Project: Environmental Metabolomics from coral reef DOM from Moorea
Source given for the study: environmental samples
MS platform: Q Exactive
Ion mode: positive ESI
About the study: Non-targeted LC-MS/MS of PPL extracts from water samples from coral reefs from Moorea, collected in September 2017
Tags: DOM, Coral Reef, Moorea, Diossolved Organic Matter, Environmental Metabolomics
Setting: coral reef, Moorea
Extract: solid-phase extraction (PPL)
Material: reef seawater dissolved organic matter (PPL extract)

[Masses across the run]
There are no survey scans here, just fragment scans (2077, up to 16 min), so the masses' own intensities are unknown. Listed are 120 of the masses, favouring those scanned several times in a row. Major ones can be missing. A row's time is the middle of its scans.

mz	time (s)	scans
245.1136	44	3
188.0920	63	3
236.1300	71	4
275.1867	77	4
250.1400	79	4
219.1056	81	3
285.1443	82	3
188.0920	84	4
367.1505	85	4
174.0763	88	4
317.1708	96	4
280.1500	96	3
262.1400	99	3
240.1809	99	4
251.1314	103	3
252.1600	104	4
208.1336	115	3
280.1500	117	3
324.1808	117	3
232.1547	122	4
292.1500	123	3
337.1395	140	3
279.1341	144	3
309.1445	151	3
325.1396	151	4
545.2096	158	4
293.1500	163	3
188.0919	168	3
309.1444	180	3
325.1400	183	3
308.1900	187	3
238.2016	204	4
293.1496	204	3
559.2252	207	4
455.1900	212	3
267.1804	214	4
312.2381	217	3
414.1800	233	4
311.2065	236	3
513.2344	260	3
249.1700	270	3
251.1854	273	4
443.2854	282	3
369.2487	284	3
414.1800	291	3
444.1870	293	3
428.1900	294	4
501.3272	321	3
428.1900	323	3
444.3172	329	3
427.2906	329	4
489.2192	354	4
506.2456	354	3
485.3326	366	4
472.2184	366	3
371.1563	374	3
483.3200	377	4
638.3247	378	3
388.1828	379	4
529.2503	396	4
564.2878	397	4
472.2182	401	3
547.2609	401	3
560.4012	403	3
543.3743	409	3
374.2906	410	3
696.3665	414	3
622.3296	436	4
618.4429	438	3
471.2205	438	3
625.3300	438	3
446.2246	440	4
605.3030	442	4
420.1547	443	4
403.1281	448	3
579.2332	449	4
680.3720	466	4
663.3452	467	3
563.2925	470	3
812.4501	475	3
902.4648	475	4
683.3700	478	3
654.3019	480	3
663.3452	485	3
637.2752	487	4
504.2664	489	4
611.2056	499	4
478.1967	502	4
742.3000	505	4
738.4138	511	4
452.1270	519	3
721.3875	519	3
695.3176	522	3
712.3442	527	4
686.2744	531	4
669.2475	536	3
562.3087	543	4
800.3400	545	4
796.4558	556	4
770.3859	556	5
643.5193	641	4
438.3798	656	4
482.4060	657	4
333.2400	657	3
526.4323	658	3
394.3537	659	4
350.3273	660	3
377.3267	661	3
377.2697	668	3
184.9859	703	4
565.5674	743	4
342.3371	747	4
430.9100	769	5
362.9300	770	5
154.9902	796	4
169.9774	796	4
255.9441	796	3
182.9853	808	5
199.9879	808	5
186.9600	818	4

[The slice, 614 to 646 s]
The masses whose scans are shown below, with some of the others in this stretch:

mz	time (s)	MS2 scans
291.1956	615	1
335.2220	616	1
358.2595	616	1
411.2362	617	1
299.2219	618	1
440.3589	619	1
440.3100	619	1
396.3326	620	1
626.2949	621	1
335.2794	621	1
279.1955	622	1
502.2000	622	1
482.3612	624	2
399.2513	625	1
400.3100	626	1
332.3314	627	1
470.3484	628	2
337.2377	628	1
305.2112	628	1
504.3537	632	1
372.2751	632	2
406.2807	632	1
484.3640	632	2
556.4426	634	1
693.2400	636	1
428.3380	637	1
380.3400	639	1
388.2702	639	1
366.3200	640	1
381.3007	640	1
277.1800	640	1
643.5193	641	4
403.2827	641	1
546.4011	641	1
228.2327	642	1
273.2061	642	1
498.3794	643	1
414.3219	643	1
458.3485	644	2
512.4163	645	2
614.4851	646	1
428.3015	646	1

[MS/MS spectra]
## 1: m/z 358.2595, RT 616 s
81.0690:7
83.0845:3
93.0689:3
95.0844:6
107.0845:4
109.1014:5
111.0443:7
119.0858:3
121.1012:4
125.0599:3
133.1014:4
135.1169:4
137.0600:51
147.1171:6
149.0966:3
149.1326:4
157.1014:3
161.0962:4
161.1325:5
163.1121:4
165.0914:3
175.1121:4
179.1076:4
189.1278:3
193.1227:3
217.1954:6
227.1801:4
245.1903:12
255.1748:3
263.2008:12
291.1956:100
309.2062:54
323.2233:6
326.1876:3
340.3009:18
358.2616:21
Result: C19H36NO5+; most likely C19H32O5 as [M+NH4]+. No structure assigned.
Peaks: 81.0690: C6H9+; 109.1014: C8H13+; 111.0443: C6H7O2+; 121.1012: C9H13+; 133.1014: C10H13+; 135.1169: C10H15+; 137.0600: C8H9O2+; 147.1171: C11H15+; 149.1326: C11H17+; 161.0962: C11H13O+; 161.1325: C12H17+; 175.1121: C12H15O+; 217.1954: C16H25+; 245.1903: C17H25O+; 263.2008: C17H27O2+; 291.1956: C18H27O3+; 309.2062: C18H29O4+; 358.2616: precursor

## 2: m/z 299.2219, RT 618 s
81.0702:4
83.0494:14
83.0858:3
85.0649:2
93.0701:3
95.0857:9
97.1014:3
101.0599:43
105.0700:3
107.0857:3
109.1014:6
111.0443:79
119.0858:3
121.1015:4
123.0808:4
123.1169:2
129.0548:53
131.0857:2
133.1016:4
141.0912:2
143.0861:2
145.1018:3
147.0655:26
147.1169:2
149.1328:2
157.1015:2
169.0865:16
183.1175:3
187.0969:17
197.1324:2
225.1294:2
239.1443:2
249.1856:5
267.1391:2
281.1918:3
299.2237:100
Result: C17H31O4+; most likely C17H30O4 as [M+H]+. No structure assigned. Class: Fatty Acyls.
Peaks: 81.0702: C6H9+; 83.0494: C5H7O+; 83.0858: C6H11+; 95.0857: C7H11+; 101.0599: C5H9O2+; 109.1014: C8H13+; 111.0443: C6H7O2+; 121.1015: C9H13+; 123.0808: C8H11O+; 129.0548: C6H9O3+; 133.1016: C10H13+; 147.0655: C6H11O4+; 169.0865: C9H13O3+; 187.0969: C9H15O4+; 249.1856: C16H25O2+; 299.2237: precursor
Possible structures for C17H30O4 [M+H]+ (probability): C=CCOC(=O)CCCCC(=O)OCCCCCCCC (in silico): 0.11; not listed: 0.89

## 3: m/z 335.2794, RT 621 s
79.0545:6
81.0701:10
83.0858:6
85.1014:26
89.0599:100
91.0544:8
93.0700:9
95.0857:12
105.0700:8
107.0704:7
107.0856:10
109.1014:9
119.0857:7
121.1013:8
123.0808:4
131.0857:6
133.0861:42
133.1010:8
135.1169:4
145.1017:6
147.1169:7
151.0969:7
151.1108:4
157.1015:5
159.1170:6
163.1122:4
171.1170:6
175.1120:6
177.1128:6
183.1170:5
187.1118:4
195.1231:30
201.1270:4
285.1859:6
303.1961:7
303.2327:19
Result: C18H39O5+; most likely C18H38O5 as [M+H]+. No structure assigned. Class: Organooxygen compounds.
Peaks: 79.0545: C6H7+; 81.0701: C6H9+; 83.0858: C6H11+; 85.1014: C6H13+; 91.0544: C7H7+; 93.0700: C7H9+; 95.0857: C7H11+; 105.0700: C8H9+; 107.0704: C4H11O3+; 107.0856: C8H11+; 109.1014: C8H13+; 119.0857: C9H11+; 121.1013: C9H13+; 123.0808: C8H11O+; 131.0857: C10H11+; 133.1010: C10H13+; 135.1169: C10H15+; 145.1017: C11H13+; 147.1169: C11H15+; 151.0969: C6H15O4+; 159.1170: C12H15+; 163.1122: C11H15O+; 195.1231: C8H19O5+

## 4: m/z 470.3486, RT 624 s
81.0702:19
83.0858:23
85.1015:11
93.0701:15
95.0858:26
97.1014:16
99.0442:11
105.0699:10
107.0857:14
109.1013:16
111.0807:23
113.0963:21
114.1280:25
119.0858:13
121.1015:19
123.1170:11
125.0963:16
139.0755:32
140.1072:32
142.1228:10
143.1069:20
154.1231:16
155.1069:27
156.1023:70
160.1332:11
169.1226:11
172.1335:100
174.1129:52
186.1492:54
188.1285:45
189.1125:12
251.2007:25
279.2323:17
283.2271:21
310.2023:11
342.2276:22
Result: Best ion formula, uncertain: C26H48NO6+.
Peaks: 81.0702: C6H9+; 83.0858: C6H11+; 85.1015: C6H13+; 93.0701: C7H9+; 95.0858: C7H11+; 97.1014: C7H13+; 99.0442: C5H7O2+; 105.0699: C8H9+; 107.0857: C8H11+; 109.1013: C8H13+; 111.0807: C7H11O+; 113.0963: C7H13O+; 114.1280: C7H16N+; 119.0858: C9H11+; 121.1015: C9H13+; 123.1170: C9H15+; 125.0963: C8H13O+; 139.0755: C8H11O2+; 140.1072: C8H14NO+; 142.1228: C8H16NO+; 143.1069: C8H15O2+; 154.1231: C9H16NO+; 155.1069: C9H15O2+; 156.1023: C8H14NO2+; 160.1332: C8H18NO2+; 169.1226: C10H17O2+; 172.1335: C9H18NO2+; 174.1129: C8H16NO3+; 186.1492: C10H20NO2+; 188.1285: C9H18NO3+; 189.1125: C9H17O4+; 251.2007: C16H27O2+; 279.2323: C18H31O2+; 283.2271: C17H31O3+; 310.2023: C17H28NO4+; 342.2276: C18H32NO5+

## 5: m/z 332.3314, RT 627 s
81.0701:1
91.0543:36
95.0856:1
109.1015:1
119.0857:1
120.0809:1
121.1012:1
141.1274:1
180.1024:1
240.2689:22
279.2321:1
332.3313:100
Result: The ion is C23H42N+. Class: Benzene and substituted derivatives.
Peaks: 91.0543: C7H7+; 240.2689: C16H34N+ (C7H8 lost); 332.3313: precursor

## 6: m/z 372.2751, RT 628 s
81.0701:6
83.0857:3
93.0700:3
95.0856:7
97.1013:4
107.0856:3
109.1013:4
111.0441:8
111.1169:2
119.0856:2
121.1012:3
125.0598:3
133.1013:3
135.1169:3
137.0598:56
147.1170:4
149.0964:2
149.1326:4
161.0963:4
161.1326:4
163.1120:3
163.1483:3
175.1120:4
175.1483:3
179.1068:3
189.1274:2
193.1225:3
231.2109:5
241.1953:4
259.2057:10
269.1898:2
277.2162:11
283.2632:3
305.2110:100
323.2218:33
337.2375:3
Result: The ion is C20H38NO5+.
Peaks: 81.0701: C6H9+; 95.0856: C7H11+; 109.1013: C8H13+; 111.0441: C6H7O2+; 137.0598: C8H9O2+; 147.1170: C11H15+; 231.2109: C17H27+; 259.2057: C18H27O+; 277.2162: C18H29O2+; 305.2110: C19H29O3+; 323.2218: C19H31O4+

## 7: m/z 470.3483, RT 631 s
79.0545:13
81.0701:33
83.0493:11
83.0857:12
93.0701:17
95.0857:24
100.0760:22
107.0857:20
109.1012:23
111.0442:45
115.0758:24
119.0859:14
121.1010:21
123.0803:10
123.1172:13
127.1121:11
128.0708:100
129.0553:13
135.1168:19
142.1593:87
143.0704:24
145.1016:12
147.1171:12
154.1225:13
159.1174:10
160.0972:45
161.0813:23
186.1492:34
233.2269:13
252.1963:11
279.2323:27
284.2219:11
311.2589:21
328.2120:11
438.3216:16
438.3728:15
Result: The ion is C26H48NO6+.
Peaks: 79.0545: C6H7+; 81.0701: C6H9+; 83.0493: C5H7O+; 83.0857: C6H11+; 93.0701: C7H9+; 95.0857: C7H11+; 100.0760: C5H10NO+; 107.0857: C8H11+; 109.1012: C8H13+; 111.0442: C6H7O2+; 115.0758: C6H11O2+; 119.0859: C9H11+; 121.1010: C9H13+; 123.0803: C8H11O+; 123.1172: C9H15+; 127.1121: C8H15O+; 128.0708: C6H10NO2+; 129.0553: C6H9O3+; 135.1168: C10H15+; 142.1593: C9H20N+; 143.0704: C7H11O3+; 145.1016: C11H13+; 147.1171: C11H15+; 154.1225: C9H16NO+; 159.1174: C12H15+; 160.0972: C7H14NO3+; 161.0813: C7H13O4+; 186.1492: C10H20NO2+; 233.2269: C17H29+; 252.1963: C15H26NO2+; 279.2323: C18H31O2+; 284.2219: C16H30NO3+; 311.2589: C19H35O3+; 328.2120: C17H30NO5+; 438.3216: C25H44NO5+ (CH4O lost)

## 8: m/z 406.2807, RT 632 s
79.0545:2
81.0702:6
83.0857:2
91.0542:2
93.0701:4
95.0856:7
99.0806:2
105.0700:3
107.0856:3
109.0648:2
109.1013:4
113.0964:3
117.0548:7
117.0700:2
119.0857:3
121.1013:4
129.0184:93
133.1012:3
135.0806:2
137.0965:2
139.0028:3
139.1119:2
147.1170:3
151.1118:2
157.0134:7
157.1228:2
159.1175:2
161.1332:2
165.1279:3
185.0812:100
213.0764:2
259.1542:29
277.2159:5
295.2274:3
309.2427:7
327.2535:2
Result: C20H40NO7+; most likely C20H36O7 as [M+NH4]+. No structure assigned.
Peaks: 81.0702: C6H9+; 95.0856: C7H11+; 117.0548: C5H9O3+; 121.1013: C9H13+; 129.0184: C5H5O4+; 157.0134: C6H5O5+; 185.0812: C9H13O4+; 259.1542: C13H23O5+; 277.2159: C18H29O2+; 309.2427: C19H33O3+
Possible structures for C20H36O7 [M+NH4]+ (probability): CCCCCCOC(=O)C(O)(CC(=O)OCCCC)CC(=O)OCCCC: 0.28; CCCCCCOC(=O)CC(O)(CC(=O)OCCCC)C(=O)OCCCC (in silico): 0.15; tributyl 2-ethoxypropane-1,2,3-tricarboxylate, CCCCOC(=O)CC(CC(=O)OCCCC)(OCC)C(=O)OCCCC: 0.04; not listed: 0.53

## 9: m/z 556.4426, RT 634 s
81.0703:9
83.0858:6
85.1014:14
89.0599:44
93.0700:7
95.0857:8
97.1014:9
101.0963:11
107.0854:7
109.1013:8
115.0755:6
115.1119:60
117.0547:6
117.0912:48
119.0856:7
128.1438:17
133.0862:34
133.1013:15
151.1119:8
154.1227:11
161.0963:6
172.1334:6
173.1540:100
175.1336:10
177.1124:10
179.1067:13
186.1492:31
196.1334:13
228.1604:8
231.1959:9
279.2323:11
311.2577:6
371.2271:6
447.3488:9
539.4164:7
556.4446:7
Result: The ion is C28H62NO9+.
Peaks: 81.0703: C6H9+; 83.0858: C6H11+; 85.1014: C6H13+; 89.0599: C4H9O2+; 93.0700: C7H9+; 95.0857: C7H11+; 97.1014: C7H13+; 101.0963: C6H13O+; 107.0854: C8H11+; 109.1013: C8H13+; 115.0755: C6H11O2+; 115.1119: C7H15O+; 117.0547: C5H9O3+; 117.0912: C6H13O2+; 119.0856: C9H11+; 133.0862: C6H13O3+; 133.1013: C10H13+; 151.1119: C10H15O+; 154.1227: C9H16NO+; 161.0963: C11H13O+; 172.1334: C9H18NO2+; 173.1540: C10H21O2+; 175.1336: C9H19O3+; 177.1124: C8H17O4+; 179.1067: C11H15O2+; 186.1492: C10H20NO2+; 196.1334: C11H18NO2+; 228.1604: C12H22NO3+; 231.1959: C13H27O3+; 279.2323: C18H31O2+; 371.2271: C16H35O9+; 539.4164: C28H59O9+ (NH3 lost); 556.4446: precursor

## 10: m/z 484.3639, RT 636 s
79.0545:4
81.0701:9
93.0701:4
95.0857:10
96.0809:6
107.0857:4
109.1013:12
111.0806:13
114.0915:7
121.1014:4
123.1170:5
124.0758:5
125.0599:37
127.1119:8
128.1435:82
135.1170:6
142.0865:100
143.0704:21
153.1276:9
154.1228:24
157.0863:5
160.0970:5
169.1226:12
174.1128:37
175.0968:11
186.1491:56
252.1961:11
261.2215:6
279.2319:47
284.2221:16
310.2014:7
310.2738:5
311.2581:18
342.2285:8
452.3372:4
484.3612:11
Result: The ion is C27H50NO6+.
Peaks: 79.0545: C6H7+; 81.0701: C6H9+; 93.0701: C7H9+; 95.0857: C7H11+; 96.0809: C6H10N+; 107.0857: C8H11+; 109.1013: C8H13+; 111.0806: C7H11O+; 114.0915: C6H12NO+; 121.1014: C9H13+; 123.1170: C9H15+; 124.0758: C7H10NO+; 125.0599: C7H9O2+; 127.1119: C8H15O+; 128.1435: C8H18N+; 135.1170: C10H15+; 142.0865: C7H12NO2+; 143.0704: C7H11O3+; 153.1276: C10H17O+; 154.1228: C9H16NO+; 157.0863: C8H13O3+; 160.0970: C7H14NO3+; 169.1226: C10H17O2+; 174.1128: C8H16NO3+; 175.0968: C8H15O4+; 186.1491: C10H20NO2+; 252.1961: C15H26NO2+; 261.2215: C18H29O+; 279.2319: C18H31O2+; 284.2221: C16H30NO3+; 310.2014: C17H28NO4+; 310.2738: C19H36NO2+; 311.2581: C19H35O3+; 342.2285: C18H32NO5+; 452.3372: C26H46NO5+ (CH4O lost); 484.3612: precursor

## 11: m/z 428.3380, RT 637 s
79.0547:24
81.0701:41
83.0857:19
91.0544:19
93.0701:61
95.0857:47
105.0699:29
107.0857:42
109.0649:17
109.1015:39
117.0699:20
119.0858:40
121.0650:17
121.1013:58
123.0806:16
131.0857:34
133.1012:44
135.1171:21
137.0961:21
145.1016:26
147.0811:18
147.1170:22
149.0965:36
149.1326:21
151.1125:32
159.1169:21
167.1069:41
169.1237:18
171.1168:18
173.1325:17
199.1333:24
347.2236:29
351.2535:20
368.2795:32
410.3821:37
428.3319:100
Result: The ion is C24H46NO5+.
Peaks: 79.0547: C6H7+; 81.0701: C6H9+; 83.0857: C6H11+; 91.0544: C7H7+; 93.0701: C7H9+; 95.0857: C7H11+; 105.0699: C8H9+; 107.0857: C8H11+; 109.0649: C7H9O+; 109.1015: C8H13+; 117.0699: C9H9+; 119.0858: C9H11+; 121.0650: C8H9O+; 121.1013: C9H13+; 123.0806: C8H11O+; 131.0857: C10H11+; 133.1012: C10H13+; 135.1171: C10H15+; 137.0961: C9H13O+; 145.1016: C11H13+; 147.0811: C10H11O+; 147.1170: C11H15+; 149.0965: C10H13O+; 149.1326: C11H17+; 151.1125: C10H15O+; 159.1169: C12H15+; 167.1069: C10H15O2+; 171.1168: C13H15+; 173.1325: C13H17+; 199.1333: C11H19O3+; 351.2535: C21H35O4+; 368.2795: C21H38NO4+ (C3H8O lost)

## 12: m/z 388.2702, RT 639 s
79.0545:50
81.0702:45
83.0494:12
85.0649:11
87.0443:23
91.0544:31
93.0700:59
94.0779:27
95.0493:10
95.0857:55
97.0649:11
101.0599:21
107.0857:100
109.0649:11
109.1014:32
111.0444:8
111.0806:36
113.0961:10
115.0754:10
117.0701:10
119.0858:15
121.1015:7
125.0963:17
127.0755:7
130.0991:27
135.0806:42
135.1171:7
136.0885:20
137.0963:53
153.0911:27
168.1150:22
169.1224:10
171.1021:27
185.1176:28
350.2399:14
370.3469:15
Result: C20H38NO6+; most likely C20H34O6 as [M+NH4]+. No structure assigned.
Peaks: 79.0545: C6H7+; 81.0702: C6H9+; 83.0494: C5H7O+; 85.0649: C5H9O+; 87.0443: C4H7O2+; 91.0544: C7H7+; 93.0700: C7H9+; 95.0493: C6H7O+; 95.0857: C7H11+; 97.0649: C6H9O+; 101.0599: C5H9O2+; 107.0857: C8H11+; 109.0649: C7H9O+; 109.1014: C8H13+; 111.0444: C6H7O2+; 111.0806: C7H11O+; 113.0961: C7H13O+; 115.0754: C6H11O2+; 117.0701: C9H9+; 119.0858: C9H11+; 121.1015: C9H13+; 125.0963: C8H13O+; 127.0755: C7H11O2+; 135.0806: C9H11O+; 135.1171: C10H15+; 136.0885: C9H12O+•; 137.0963: C9H13O+; 153.0911: C9H13O2+; 169.1224: C10H17O2+; 171.1021: C9H15O3+; 185.1176: C10H17O3+

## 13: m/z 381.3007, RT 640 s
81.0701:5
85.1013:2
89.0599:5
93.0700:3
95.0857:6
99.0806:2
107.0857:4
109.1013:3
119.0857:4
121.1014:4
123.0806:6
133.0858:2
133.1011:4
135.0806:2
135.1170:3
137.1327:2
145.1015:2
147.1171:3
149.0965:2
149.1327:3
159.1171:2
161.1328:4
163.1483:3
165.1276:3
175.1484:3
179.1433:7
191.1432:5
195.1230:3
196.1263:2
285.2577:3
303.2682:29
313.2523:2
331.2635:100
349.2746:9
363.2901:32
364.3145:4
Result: The ion is C23H41O4+.
Peaks: 81.0701: C6H9+; 95.0857: C7H11+; 107.0857: C8H11+; 119.0857: C9H11+; 121.1014: C9H13+; 123.0806: C8H11O+; 133.1011: C10H13+; 179.1433: C12H19O+; 191.1432: C13H19O+; 303.2682: C21H35O+ (C2H6O3 lost); 331.2635: C22H35O2+; 349.2746: C22H37O3+ (CH4O lost); 363.2901: C23H39O3+ (H2O lost)

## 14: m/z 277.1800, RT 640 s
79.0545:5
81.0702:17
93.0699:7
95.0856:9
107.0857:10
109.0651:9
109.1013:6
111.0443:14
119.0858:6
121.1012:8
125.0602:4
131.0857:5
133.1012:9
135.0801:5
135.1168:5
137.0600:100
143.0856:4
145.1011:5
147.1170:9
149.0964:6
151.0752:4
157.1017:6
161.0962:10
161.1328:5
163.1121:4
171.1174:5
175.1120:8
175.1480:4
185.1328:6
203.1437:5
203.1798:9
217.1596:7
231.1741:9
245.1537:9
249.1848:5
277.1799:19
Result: The ion is C17H25O3+.
Peaks: 79.0545: C6H7+; 81.0702: C6H9+; 93.0699: C7H9+; 95.0856: C7H11+; 107.0857: C8H11+; 109.0651: C7H9O+; 109.1013: C8H13+; 111.0443: C6H7O2+; 119.0858: C9H11+; 121.1012: C9H13+; 125.0602: C7H9O2+; 131.0857: C10H11+; 133.1012: C10H13+; 135.0801: C9H11O+; 135.1168: C10H15+; 137.0600: C8H9O2+; 143.0856: C11H11+; 145.1011: C11H13+; 147.1170: C11H15+; 149.0964: C10H13O+; 151.0752: C9H11O2+; 157.1017: C12H13+; 161.0962: C11H13O+; 161.1328: C12H17+; 163.1121: C11H15O+; 171.1174: C13H15+; 175.1120: C12H15O+; 175.1480: C13H19+; 185.1328: C14H17+ (C3H8O3 lost); 203.1437: C14H19O+ (C3H6O2 lost); 203.1798: C15H23+ (C2H2O3 lost); 217.1596: C15H21O+ (C2H4O2 lost); 231.1741: C16H23O+ (CH2O2 lost); 245.1537: C16H21O2+ (CH4O lost); 249.1848: C16H25O2+ (CO lost); 277.1799: precursor

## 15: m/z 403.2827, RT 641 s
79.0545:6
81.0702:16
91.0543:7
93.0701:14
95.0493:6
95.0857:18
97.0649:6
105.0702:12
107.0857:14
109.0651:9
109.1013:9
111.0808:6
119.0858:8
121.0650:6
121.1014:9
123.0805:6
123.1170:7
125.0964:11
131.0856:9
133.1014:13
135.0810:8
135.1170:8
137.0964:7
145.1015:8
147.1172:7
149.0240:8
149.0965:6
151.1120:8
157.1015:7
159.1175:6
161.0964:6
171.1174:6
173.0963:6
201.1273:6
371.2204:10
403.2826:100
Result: C23H40NaO4+; most likely C23H40O4 as [M+Na]+. No structure assigned. Another ion of the same compound would help confirm this.
Peaks: 79.0545: C6H7+; 81.0702: C6H9+; 91.0543: C7H7+; 93.0701: C7H9+; 95.0493: C6H7O+; 95.0857: C7H11+; 97.0649: C6H9O+; 105.0702: C8H9+; 107.0857: C8H11+; 109.0651: C7H9O+; 109.1013: C8H13+; 111.0808: C7H11O+; 119.0858: C9H11+; 121.0650: C8H9O+; 121.1014: C9H13+; 123.0805: C8H11O+; 123.1170: C9H15+; 125.0964: C8H13O+; 131.0856: C10H11+; 133.1014: C10H13+; 135.0810: C9H11O+; 135.1170: C10H15+; 137.0964: C9H13O+; 145.1015: C11H13+; 147.1172: C11H15+; 149.0965: C10H13O+; 151.1120: C10H15O+; 157.1015: C12H13+; 159.1175: C12H15+; 161.0964: C11H13O+; 171.1174: C13H15+; 173.0963: C12H13O+; 201.1273: C14H17O+; 403.2826: precursor

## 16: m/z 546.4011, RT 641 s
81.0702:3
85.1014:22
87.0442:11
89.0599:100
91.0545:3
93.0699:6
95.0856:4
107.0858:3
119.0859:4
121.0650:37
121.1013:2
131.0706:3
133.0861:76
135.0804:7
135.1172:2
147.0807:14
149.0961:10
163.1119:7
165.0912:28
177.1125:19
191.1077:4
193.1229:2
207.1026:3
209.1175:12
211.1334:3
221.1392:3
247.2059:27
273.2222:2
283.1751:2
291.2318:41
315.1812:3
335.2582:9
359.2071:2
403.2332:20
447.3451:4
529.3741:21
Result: [M+NH4]+ of C29H52O8; a weak lead is CCCCCCCCCc1ccc(OCCOCCOCCOCCOCCOCCOCCO)cc1 or something close to it. Class: Benzene and substituted derivatives.
Peaks: 85.1014: C6H13+; 87.0442: C4H7O2+; 93.0699: C7H9+; 121.0650: C8H9O+; 135.0804: C9H11O+; 147.0807: C10H11O+; 149.0961: C10H13O+; 163.1119: C11H15O+; 165.0912: C10H13O2+; 209.1175: C12H17O3+; 247.2059: C17H27O+; 291.2318: C19H31O2+; 403.2332: C20H35O8+; 529.3741: C29H53O8+ (NH3 lost)
Possible structures for C29H52O8 [M+NH4]+ (probability): CCCCCCCCCc1ccc(OCCOCCOCCOCCOCCOCCOCCO)cc1: 0.22; CCCCCCC(C)(C)c1ccc(OCCOCCOCCOCCOCCOCCOCCO)cc1: 0.18; not listed: 0.60

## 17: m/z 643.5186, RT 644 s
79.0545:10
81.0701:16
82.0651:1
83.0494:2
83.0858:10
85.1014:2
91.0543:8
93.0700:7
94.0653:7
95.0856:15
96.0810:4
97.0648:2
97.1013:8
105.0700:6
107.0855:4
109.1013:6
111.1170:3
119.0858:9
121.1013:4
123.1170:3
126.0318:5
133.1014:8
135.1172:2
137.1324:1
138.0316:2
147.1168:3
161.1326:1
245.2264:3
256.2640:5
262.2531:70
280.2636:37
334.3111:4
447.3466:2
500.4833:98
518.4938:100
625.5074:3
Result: C36H72N2O5P+; most likely C36H71N2O5P as [M+H]+. No structure assigned.
Peaks: 79.0545: C6H7+; 81.0701: C6H9+; 83.0858: C6H11+; 91.0543: C7H7+; 93.0700: C7H9+; 94.0653: C6H8N+; 95.0856: C7H11+; 96.0810: C6H10N+; 97.1013: C7H13+; 105.0700: C8H9+; 109.1013: C8H13+; 119.0858: C9H11+; 126.0318: C2H9NO3P+; 133.1014: C10H13+; 256.2640: C16H34NO+; 262.2531: C18H32N+; 280.2636: C18H34NO+; 500.4833: C34H62NO+; 518.4938: C34H64NO2+
Possible structures for C36H71N2O5P [M+H]+ (probability): CCCCCCCCCC=CCCC=CC(O)C(COP(=O)(O)CCN)NC(=O)CCCCCCCCCCCCCCC: 0.46; not listed: 0.54

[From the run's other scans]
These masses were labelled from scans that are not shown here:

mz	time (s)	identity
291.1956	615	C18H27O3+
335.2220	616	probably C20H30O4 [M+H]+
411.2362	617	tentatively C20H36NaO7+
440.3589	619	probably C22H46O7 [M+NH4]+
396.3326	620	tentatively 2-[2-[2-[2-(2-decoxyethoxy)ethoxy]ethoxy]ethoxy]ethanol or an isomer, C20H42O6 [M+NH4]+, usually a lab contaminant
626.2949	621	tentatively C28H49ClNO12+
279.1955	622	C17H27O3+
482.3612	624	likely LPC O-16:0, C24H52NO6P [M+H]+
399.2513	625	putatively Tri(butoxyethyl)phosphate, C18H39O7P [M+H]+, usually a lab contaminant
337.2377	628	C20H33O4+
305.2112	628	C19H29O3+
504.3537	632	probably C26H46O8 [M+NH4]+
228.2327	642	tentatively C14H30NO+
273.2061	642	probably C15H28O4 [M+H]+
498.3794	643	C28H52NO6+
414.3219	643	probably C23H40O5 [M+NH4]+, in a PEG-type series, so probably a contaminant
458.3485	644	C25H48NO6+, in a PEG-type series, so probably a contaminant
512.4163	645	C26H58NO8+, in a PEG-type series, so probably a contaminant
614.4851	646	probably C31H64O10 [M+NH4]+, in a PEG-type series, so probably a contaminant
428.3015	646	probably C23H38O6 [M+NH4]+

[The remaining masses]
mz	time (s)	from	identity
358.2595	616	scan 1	probably C19H32O5 [M+NH4]+
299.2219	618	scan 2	probably C17H30O4 [M+H]+
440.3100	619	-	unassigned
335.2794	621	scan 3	probably C18H38O5 [M+H]+
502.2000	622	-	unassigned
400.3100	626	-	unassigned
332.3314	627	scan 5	C23H42N+
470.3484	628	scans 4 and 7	tentatively C26H48NO6+
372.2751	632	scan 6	C20H38NO5+
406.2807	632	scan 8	probably C20H36O7 [M+NH4]+
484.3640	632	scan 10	C27H50NO6+
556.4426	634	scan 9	C28H62NO9+, in a PEG-type series, so probably a contaminant
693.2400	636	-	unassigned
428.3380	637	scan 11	C24H46NO5+
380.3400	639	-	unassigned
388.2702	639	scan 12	probably C20H34O6 [M+NH4]+
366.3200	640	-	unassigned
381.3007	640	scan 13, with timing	probably [M+H]+ of the molecule that gives 403.2827 (C23H40O4)
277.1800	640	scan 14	C17H25O3+
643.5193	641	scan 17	probably C36H71N2O5P [M+H]+
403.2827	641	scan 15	probably C23H40O4 [M+Na]+
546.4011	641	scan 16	tentatively CCCCCCCCCc1ccc(OCCOCCOCCOCCOCCOCCOCCO)cc1 or an isomer, C29H52O8 [M+NH4]+, usually a lab contaminant

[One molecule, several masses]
- At 641 s, 2 masses probably come from one molecule, C23H40O4: 403.2827 [M+Na]+ and 381.3007 [M+H]+.